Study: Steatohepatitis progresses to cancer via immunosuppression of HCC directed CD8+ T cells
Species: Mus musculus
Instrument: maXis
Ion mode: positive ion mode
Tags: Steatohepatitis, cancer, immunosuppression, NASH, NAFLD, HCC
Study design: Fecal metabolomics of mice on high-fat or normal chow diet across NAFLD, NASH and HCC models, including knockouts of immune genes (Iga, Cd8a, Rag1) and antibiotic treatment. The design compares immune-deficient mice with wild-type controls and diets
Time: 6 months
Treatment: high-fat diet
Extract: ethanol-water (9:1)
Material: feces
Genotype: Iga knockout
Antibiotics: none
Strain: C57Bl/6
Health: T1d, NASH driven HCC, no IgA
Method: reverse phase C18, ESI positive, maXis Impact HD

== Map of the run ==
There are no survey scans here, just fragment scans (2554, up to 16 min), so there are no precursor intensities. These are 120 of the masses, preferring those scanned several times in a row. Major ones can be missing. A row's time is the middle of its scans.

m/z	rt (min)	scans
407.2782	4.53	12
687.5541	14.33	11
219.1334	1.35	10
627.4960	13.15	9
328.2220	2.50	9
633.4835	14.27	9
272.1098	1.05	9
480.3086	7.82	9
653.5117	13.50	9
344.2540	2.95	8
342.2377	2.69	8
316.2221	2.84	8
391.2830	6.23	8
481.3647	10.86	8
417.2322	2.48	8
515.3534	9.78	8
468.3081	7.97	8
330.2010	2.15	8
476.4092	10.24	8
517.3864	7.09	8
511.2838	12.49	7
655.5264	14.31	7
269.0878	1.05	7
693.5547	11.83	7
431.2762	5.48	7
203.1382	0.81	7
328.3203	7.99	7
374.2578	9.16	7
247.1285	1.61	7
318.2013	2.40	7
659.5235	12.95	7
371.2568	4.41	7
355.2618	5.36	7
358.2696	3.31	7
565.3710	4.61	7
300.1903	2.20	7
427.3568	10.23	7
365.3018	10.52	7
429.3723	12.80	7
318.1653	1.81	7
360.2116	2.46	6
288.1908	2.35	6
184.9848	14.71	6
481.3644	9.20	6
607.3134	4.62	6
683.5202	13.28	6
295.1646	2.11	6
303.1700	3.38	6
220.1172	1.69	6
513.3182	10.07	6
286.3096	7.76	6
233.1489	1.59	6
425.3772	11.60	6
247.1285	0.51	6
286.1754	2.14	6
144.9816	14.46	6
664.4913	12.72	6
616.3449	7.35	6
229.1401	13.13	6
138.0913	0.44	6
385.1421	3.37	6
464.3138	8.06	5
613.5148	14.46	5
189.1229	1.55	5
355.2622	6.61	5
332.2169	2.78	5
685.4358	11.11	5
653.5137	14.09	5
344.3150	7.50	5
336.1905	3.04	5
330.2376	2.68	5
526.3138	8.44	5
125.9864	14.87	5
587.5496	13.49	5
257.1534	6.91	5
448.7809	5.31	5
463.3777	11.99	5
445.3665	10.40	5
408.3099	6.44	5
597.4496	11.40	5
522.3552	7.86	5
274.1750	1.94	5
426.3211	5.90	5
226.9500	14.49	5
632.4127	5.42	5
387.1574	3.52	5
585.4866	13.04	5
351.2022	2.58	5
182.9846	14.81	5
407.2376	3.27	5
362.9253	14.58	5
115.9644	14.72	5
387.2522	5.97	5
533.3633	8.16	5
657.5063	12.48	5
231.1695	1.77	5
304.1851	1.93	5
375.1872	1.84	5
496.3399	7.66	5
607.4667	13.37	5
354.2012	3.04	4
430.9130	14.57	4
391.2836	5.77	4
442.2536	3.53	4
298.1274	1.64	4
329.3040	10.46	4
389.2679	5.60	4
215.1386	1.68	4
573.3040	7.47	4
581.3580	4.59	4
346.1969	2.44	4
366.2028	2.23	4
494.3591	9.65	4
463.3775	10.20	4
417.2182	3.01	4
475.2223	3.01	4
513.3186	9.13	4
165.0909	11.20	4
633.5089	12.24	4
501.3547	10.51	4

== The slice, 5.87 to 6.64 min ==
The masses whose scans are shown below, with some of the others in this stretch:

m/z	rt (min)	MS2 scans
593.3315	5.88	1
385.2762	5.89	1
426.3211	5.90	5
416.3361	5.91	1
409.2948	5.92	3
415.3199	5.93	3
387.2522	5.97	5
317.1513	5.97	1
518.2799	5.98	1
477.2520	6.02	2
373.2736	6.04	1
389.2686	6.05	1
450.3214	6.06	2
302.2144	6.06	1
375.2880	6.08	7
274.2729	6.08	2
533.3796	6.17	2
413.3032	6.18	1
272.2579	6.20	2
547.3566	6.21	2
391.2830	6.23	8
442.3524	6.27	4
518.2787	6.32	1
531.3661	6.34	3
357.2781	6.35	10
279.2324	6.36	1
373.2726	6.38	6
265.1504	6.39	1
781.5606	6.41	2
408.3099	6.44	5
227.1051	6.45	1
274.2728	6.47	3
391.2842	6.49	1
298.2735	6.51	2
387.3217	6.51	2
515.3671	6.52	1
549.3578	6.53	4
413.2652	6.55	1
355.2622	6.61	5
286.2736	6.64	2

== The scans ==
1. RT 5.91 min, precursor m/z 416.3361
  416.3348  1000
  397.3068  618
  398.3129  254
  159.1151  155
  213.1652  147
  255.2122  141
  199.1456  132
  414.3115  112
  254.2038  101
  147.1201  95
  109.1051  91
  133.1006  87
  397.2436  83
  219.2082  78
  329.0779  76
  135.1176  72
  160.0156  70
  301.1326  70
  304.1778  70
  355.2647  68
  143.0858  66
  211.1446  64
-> By mass alone: 143.0858 C11H11+, 135.1176 C10H15+, 133.1006 C10H13+.

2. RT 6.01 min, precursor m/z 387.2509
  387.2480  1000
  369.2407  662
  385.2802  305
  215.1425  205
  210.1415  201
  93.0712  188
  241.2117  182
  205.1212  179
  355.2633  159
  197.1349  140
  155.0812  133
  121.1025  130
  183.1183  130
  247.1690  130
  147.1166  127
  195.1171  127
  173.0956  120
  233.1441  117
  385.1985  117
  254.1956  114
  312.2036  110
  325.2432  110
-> Losses from the precursor: H2O to 369.2407. By mass alone: 147.1166 C11H15+.

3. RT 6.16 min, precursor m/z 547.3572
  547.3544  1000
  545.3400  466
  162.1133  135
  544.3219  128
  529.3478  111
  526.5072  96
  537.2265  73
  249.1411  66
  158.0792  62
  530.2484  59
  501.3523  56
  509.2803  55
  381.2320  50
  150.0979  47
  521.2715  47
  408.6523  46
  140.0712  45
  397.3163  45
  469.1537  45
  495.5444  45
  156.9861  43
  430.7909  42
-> Losses from the precursor: H2O to 529.3478, CH2O2 to 501.3523. By mass alone: 162.1133 C7H16NO3+, 140.0712 C7H10NO2+.

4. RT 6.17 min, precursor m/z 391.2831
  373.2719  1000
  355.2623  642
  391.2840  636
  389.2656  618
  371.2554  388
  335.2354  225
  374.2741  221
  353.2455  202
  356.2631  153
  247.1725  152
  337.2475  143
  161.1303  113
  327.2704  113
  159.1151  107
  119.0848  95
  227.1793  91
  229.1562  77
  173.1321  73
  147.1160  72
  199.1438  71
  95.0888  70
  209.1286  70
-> Ion formula C24H39O4+; adduct and structure open. A better scan would help confirm this.

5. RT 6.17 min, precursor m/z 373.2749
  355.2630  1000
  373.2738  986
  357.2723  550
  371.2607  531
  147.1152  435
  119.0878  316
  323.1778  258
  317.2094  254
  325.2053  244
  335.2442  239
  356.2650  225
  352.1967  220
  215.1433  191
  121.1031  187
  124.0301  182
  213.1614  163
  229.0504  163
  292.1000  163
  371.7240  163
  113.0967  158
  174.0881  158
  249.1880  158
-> Ion formula C24H37O3+; adduct and structure open. A better scan would help confirm this. Some main peaks are unassigned, so the spectrum may be mixed.

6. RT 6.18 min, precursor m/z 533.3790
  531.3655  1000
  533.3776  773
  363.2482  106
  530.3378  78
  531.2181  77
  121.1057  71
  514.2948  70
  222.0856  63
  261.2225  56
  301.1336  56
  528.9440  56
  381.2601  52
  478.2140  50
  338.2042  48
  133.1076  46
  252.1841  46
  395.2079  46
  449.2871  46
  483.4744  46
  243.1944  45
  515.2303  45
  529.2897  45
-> Tentative formulas, best first: C27H53N2O8+, score 0.09.

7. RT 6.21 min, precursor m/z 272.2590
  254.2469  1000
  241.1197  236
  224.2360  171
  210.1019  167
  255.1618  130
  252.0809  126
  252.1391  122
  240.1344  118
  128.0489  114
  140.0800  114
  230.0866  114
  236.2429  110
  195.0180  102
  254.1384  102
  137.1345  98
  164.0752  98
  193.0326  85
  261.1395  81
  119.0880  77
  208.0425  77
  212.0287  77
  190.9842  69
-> Ion formula C16H34NO2+; adduct and structure open. A better scan would help confirm this.

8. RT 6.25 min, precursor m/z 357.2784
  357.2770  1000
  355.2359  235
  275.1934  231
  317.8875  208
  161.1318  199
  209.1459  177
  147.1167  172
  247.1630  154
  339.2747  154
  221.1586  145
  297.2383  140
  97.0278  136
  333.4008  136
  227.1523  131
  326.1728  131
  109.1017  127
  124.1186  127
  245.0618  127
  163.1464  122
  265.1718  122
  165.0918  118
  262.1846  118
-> Ion formula C24H37O2+; adduct and structure open. A better scan would help confirm this. Some main peaks are unassigned, so the spectrum may be mixed.

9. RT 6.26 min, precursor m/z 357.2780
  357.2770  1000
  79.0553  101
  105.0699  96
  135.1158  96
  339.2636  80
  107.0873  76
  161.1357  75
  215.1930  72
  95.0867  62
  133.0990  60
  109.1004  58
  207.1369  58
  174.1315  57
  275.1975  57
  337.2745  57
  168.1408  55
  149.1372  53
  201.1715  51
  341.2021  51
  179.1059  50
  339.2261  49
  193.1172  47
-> Ion formula probably C24H37O2+.

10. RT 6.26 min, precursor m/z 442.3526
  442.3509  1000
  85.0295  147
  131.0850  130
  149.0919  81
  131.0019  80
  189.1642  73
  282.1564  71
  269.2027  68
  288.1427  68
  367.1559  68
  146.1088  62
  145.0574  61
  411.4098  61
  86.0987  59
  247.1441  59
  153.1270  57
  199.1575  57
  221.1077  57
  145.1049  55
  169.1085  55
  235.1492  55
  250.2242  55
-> Ion formula probably C25H48NO5+. A better scan would help confirm this.

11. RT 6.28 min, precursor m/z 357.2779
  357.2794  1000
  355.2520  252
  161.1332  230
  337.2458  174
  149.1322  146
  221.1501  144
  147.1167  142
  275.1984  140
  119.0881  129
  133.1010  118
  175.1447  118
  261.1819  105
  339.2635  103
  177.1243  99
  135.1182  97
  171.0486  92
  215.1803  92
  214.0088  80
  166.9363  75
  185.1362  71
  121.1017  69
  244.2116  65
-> Ion formula C24H37O2+; adduct and structure open.

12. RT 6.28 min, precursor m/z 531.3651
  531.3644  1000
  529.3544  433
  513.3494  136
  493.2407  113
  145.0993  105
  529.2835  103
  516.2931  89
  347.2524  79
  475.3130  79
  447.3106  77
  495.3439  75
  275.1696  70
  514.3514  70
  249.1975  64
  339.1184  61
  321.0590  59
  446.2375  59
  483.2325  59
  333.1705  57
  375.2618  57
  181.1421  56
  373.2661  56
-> Losses from the precursor: 2 H2O to 495.3439.

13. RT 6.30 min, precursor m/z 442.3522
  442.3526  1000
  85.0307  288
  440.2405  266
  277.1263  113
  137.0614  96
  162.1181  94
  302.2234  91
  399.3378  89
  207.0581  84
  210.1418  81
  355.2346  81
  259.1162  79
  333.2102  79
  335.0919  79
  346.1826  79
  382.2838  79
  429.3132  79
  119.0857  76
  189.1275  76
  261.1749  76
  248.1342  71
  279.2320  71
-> Ion formula probably C25H48NO5+. A better scan would help confirm this.

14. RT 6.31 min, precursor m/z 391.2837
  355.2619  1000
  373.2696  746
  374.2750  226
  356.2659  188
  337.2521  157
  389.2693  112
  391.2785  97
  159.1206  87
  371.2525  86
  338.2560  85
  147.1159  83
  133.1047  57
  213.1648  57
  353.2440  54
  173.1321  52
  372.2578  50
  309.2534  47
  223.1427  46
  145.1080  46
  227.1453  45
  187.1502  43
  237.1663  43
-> Ion formula C24H39O4+; adduct and structure open. A better scan would help confirm this.

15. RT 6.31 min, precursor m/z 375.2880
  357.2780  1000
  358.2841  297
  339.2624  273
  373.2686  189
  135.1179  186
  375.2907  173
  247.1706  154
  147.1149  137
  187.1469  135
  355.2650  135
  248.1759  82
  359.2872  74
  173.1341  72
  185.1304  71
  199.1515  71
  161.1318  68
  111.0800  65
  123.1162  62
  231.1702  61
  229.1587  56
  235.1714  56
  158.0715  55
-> Ion formula C24H39O3+; adduct and structure open.

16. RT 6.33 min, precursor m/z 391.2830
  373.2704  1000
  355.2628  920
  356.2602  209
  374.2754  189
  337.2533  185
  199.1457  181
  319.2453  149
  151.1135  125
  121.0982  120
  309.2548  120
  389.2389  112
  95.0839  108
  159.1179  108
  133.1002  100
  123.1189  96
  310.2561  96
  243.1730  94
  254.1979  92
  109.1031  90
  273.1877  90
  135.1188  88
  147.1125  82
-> Ion formula C24H39O4+; adduct and structure open.

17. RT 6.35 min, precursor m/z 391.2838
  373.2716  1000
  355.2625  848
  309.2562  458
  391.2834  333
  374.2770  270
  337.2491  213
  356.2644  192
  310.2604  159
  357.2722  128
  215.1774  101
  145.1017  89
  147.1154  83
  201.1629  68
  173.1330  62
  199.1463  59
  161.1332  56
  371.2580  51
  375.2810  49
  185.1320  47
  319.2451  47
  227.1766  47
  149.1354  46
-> Tentatively 12-Ketolithocholic acid, CC(CCC(=O)O)C1CCC2C3CCC4CC(O)CCC4(C)C3CC(=O)C12C (C24H38O4, [M+H]+).
Peaks:
  391.2834 = precursor
  373.2716 = C24H37O3+ (H2O lost)
  355.2625 = C24H35O2+ (2 H2O lost)
  309.2562 = C23H33+
  201.1629 = C15H21+
  185.1320 = C14H17+
  173.1330 = C13H17+
  161.1332 = C12H17+
  145.1017 = C11H13+
Candidates for C24H38O4 [M+H]+, with the chance of each:
  12-Ketolithocholic acid, CC(CCC(=O)O)C1CCC2C3CCC4CC(O)CCC4(C)C3CC(=O)C12C 0.53
  CC(CCC(=O)O)C1CCC2C3CCC4CCCCC4(C)C3C(=O)C(O)C12C 0.07
  3beta-Hydroxy-11-oxo-5beta-cholan-24-oic Acid, CC(CCC(=O)O)C1CCC2C3CCC4CC(O)CCC4(C)C3C(=O)CC12C 0.04
  3a,7k-chenodeoxy-cholic-acid, CC(CCC(=O)O)C1CCC2C3C(=O)CC4CC(O)CCC4(C)C3CCC12C 0.04
  7beta-Hydroxy-12-oxo-5beta-cholan-24-oic Acid, CC(CCC(=O)O)C1CCC2C3C(O)CC4CCCCC4(C)C3CC(=O)C12C 0.04
  not listed 0.28

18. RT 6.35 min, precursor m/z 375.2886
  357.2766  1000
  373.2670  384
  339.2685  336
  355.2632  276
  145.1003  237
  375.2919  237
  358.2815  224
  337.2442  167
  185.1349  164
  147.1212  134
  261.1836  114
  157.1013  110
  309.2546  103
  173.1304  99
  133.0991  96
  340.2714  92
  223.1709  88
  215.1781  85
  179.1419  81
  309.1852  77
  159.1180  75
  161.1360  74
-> Ion formula C24H39O3+; adduct and structure open.

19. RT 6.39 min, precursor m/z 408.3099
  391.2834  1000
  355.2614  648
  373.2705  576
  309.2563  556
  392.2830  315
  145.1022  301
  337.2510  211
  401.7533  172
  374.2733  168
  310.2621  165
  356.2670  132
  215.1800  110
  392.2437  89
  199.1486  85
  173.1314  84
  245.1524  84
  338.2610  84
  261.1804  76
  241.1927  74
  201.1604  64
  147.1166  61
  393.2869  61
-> Tentatively 12-Ketolithocholic acid, CC(CCC(=O)O)C1CCC2C3CCC4CC(O)CCC4(C)C3CC(=O)C12C or a related isomer (C24H38O4, [M+NH4]+). A better scan would help confirm this.
Peaks:
  391.2834 = C24H39O4+ (NH3 lost)
  355.2614 = C24H35O2+ (2 H2O + NH3 lost)
  337.2510 = C24H33O+
  309.2563 = C23H33+
  215.1800 = C16H23+
  199.1486 = C15H19+
  147.1166 = C11H15+
Candidates for C24H38O4 [M+NH4]+, with the chance of each:
  12-Ketolithocholic acid, CC(CCC(=O)O)C1CCC2C3CCC4CC(O)CCC4(C)C3CC(=O)C12C 0.19
  CC(CCC(=O)O)C1CCC2C3CC(=O)C4CC(O)CCC4(C)C3CCC12C 0.07
  3beta-Hydroxy-11-oxo-5beta-cholan-24-oic Acid, CC(CCC(=O)O)C1CCC2C3CCC4CC(O)CCC4(C)C3C(=O)CC12C 0.04
  not listed 0.70

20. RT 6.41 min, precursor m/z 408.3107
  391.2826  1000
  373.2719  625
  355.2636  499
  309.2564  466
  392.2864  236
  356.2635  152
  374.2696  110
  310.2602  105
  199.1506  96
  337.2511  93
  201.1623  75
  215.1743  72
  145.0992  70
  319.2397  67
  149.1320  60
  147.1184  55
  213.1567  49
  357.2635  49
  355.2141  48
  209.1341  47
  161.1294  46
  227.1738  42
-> Tentatively 12-Ketolithocholic acid, CC(CCC(=O)O)C1CCC2C3CCC4CC(O)CCC4(C)C3CC(=O)C12C (C24H38O4, [M+NH4]+). Class: Steroids and steroid derivatives.
Peaks:
  391.2826 = C24H39O4+ (NH3 lost)
  374.2696 = C23H36NO3+
  373.2719 = C24H37O3+ (H2O + NH3 lost)
  355.2636 = C24H35O2+ (2 H2O + NH3 lost)
  337.2511 = C24H33O+
  309.2564 = C23H33+
  149.1320 = C11H17+
Candidates for C24H38O4 [M+NH4]+, with the chance of each:
  12-Ketolithocholic acid, CC(CCC(=O)O)C1CCC2C3CCC4CC(O)CCC4(C)C3CC(=O)C12C 0.55
  7beta-Hydroxy-12-oxo-5beta-cholan-24-oic Acid, CC(CCC(=O)O)C1CCC2C3C(O)CC4CCCCC4(C)C3CC(=O)C12C 0.07
  3a,7k-chenodeoxy-cholic-acid, CC(CCC(=O)O)C1CCC2C3C(=O)CC4CC(O)CCC4(C)C3CCC12C 0.06
  not listed 0.32

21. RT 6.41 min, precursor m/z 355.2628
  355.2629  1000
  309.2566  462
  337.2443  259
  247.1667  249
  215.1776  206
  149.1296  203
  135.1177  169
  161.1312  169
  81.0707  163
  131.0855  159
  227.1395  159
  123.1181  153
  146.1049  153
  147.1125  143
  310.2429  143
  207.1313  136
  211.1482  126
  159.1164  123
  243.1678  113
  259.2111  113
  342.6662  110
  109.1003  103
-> Ion formula probably C24H35O2+. Possibly formed in the source.

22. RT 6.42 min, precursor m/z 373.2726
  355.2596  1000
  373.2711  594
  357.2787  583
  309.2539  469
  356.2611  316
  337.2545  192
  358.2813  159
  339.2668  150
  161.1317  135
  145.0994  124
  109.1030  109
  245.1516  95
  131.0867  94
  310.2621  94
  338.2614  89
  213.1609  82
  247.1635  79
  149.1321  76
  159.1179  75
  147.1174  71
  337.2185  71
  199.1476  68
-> By mass alone: 161.1317 C12H17+, 149.1321 C11H17+, 147.1174 C11H15+.

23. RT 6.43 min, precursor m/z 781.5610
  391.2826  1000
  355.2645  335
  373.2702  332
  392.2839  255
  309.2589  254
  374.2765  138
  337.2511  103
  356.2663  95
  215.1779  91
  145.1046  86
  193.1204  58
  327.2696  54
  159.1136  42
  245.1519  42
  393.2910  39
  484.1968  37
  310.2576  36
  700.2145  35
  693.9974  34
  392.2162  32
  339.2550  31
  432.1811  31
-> Elutes with scan 19, and together they fit one molecule, C24H38O4, as [M+NH4]+ there and [2M+H]+ here. So this ion is probably C48H77O8+.
Peaks:
  391.2826 = C24H39O4+
  355.2645 = C24H35O2+
  337.2511 = C24H33O+
  327.2696 = C23H35O+
  309.2589 = C23H33+

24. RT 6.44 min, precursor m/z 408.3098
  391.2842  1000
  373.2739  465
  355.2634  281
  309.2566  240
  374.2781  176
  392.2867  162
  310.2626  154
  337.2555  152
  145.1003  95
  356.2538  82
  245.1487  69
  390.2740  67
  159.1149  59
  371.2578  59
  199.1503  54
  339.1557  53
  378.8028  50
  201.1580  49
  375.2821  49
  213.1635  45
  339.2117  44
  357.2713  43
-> Likely formula C24H38O4 ([M+NH4]+, ion C24H42NO4+). Class: Steroids and steroid derivatives. A better scan would help confirm this.
Peaks:
  391.2842 = C24H39O4+ (NH3 lost)
  373.2739 = C24H37O3+ (H2O + NH3 lost)
  355.2634 = C24H35O2+ (2 H2O + NH3 lost)
  309.2566 = C23H33+
  213.1635 = C16H21+
  145.1003 = C11H13+
Candidates for C24H38O4 [M+NH4]+, with the chance of each:
  3a,7k-chenodeoxy-cholic-acid, CC(CCC(=O)O)C1CCC2C3C(=O)CC4CC(O)CCC4(C)C3CCC12C 0.09
  12-Ketolithocholic acid, CC(CCC(=O)O)C1CCC2C3CCC4CC(O)CCC4(C)C3CC(=O)C12C 0.06
  3beta-Hydroxy-11-oxo-5beta-cholan-24-oic Acid, CC(CCC(=O)O)C1CCC2C3CCC4CC(O)CCC4(C)C3C(=O)CC12C 0.05
  not listed 0.80

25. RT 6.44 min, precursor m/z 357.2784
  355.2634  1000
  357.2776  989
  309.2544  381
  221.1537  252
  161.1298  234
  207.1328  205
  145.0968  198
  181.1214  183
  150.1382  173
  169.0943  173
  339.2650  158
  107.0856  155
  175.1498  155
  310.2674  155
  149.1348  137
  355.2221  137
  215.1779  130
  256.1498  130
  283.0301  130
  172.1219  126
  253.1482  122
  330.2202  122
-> Ion formula C24H37O2+; adduct and structure open.

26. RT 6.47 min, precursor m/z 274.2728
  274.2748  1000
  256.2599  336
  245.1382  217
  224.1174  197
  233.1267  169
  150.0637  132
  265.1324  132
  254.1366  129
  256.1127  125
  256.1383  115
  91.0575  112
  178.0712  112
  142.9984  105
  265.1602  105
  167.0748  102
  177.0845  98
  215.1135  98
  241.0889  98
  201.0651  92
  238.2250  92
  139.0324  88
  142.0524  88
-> Ion formula probably C16H36NO2+. Some main peaks are unassigned, so the spectrum may be mixed.

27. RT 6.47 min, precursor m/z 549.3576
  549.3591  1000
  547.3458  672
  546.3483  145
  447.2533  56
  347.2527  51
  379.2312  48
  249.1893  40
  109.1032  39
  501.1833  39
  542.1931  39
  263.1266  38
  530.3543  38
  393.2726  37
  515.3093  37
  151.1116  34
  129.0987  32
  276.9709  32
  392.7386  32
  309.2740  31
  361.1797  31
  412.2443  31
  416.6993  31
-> Ion formula probably C36H45N4O+.

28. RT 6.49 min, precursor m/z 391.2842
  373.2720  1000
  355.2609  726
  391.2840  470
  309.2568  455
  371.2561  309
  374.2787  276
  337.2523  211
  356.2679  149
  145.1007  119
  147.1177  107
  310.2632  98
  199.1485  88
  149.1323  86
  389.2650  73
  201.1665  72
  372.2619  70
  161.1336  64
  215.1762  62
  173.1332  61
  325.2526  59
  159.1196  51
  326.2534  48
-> Comes out with scan 19, and the two masses fit one molecule, C24H38O4, as [M+NH4]+ there and [M+H]+ here. Tentatively 12-Ketolithocholic acid, CC(CCC(=O)O)C1CCC2C3CCC4CC(O)CCC4(C)C3CC(=O)C12C (C24H38O4, [M+H]+). Class: Steroids and steroid derivatives.
Peaks:
  391.2840 = precursor
  373.2720 = C24H37O3+ (H2O lost)
  337.2523 = C24H33O+ (3 H2O lost)
  325.2526 = C23H33O+
  309.2568 = C23H33+
  199.1485 = C15H19+
  173.1332 = C13H17+
  149.1323 = C11H17+
  147.1177 = C11H15+
  145.1007 = C11H13+
Candidates for C24H38O4 [M+H]+, with the chance of each:
  12-Ketolithocholic acid, CC(CCC(=O)O)C1CCC2C3CCC4CC(O)CCC4(C)C3CC(=O)C12C 0.52
  CC(CCC(=O)O)C1CCC2C3CCC4CCCCC4(C)C3C(=O)C(O)C12C 0.07
  3beta-Hydroxy-11-oxo-5beta-cholan-24-oic Acid, CC(CCC(=O)O)C1CCC2C3CCC4CC(O)CCC4(C)C3C(=O)CC12C 0.04
  3a,7k-chenodeoxy-cholic-acid, CC(CCC(=O)O)C1CCC2C3C(=O)CC4CC(O)CCC4(C)C3CCC12C 0.04
  7beta-Hydroxy-12-oxo-5beta-cholan-24-oic Acid, CC(CCC(=O)O)C1CCC2C3C(O)CC4CCCCC4(C)C3CC(=O)C12C 0.04
  not listed 0.29

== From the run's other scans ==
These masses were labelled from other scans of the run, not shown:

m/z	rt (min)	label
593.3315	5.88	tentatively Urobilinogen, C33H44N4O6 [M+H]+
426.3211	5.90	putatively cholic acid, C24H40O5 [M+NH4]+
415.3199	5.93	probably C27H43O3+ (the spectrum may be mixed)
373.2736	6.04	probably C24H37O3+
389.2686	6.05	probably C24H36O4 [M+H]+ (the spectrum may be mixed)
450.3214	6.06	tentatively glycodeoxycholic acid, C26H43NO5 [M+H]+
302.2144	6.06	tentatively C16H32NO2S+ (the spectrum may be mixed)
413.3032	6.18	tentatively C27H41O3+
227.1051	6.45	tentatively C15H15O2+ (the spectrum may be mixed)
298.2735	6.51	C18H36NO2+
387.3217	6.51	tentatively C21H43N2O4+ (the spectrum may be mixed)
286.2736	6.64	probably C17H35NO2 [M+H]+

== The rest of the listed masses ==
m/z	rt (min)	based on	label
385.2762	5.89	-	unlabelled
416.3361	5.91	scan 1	unlabelled
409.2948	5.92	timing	probably [M+H]+ of the molecule that gives 426.3211 (putatively cholic acid)
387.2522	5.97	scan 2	unlabelled
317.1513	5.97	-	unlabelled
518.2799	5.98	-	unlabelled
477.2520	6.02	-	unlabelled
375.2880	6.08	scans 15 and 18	probably C24H39O3+
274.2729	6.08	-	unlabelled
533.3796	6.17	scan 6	unlabelled
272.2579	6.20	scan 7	probably C16H34NO2+
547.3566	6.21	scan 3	unlabelled
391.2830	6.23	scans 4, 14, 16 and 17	tentatively 12-Ketolithocholic acid, C24H38O4 [M+H]+
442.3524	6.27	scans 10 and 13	tentatively C25H48NO5+
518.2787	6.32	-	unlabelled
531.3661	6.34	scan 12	unlabelled
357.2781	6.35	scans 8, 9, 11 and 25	probably C24H37O2+ (the spectrum may be mixed)
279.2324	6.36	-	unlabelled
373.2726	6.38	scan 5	probably C24H37O3+ (the spectrum may be mixed)
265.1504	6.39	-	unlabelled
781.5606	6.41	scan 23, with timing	probably [2M+H]+ of the molecule that gives 391.2842 (tentatively 12-Ketolithocholic acid)
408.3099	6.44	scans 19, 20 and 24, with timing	probably [M+NH4]+ of the molecule that gives 391.2842 (tentatively 12-Ketolithocholic acid)
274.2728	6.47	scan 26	tentatively C16H36NO2+ (the spectrum may be mixed)
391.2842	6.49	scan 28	tentatively 12-Ketolithocholic acid, C24H38O4 [M+H]+
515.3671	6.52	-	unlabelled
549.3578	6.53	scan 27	tentatively C36H45N4O+
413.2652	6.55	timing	probably [M+Na]+ of the molecule that gives 391.2842 (tentatively 12-Ketolithocholic acid)
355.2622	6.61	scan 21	tentatively C24H35O2+

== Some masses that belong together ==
- At 5.90 min, 2 masses probably come from one molecule, putatively cholic acid (C24H40O5): 426.3211 [M+NH4]+ and 409.2948 [M+H]+.
- At 6.49 min, 4 masses probably come from one molecule, tentatively 12-Ketolithocholic acid (C24H38O4): 391.2842 [M+H]+, 413.2652 [M+Na]+, 408.3099 [M+NH4]+ and 781.5606 [2M+H]+.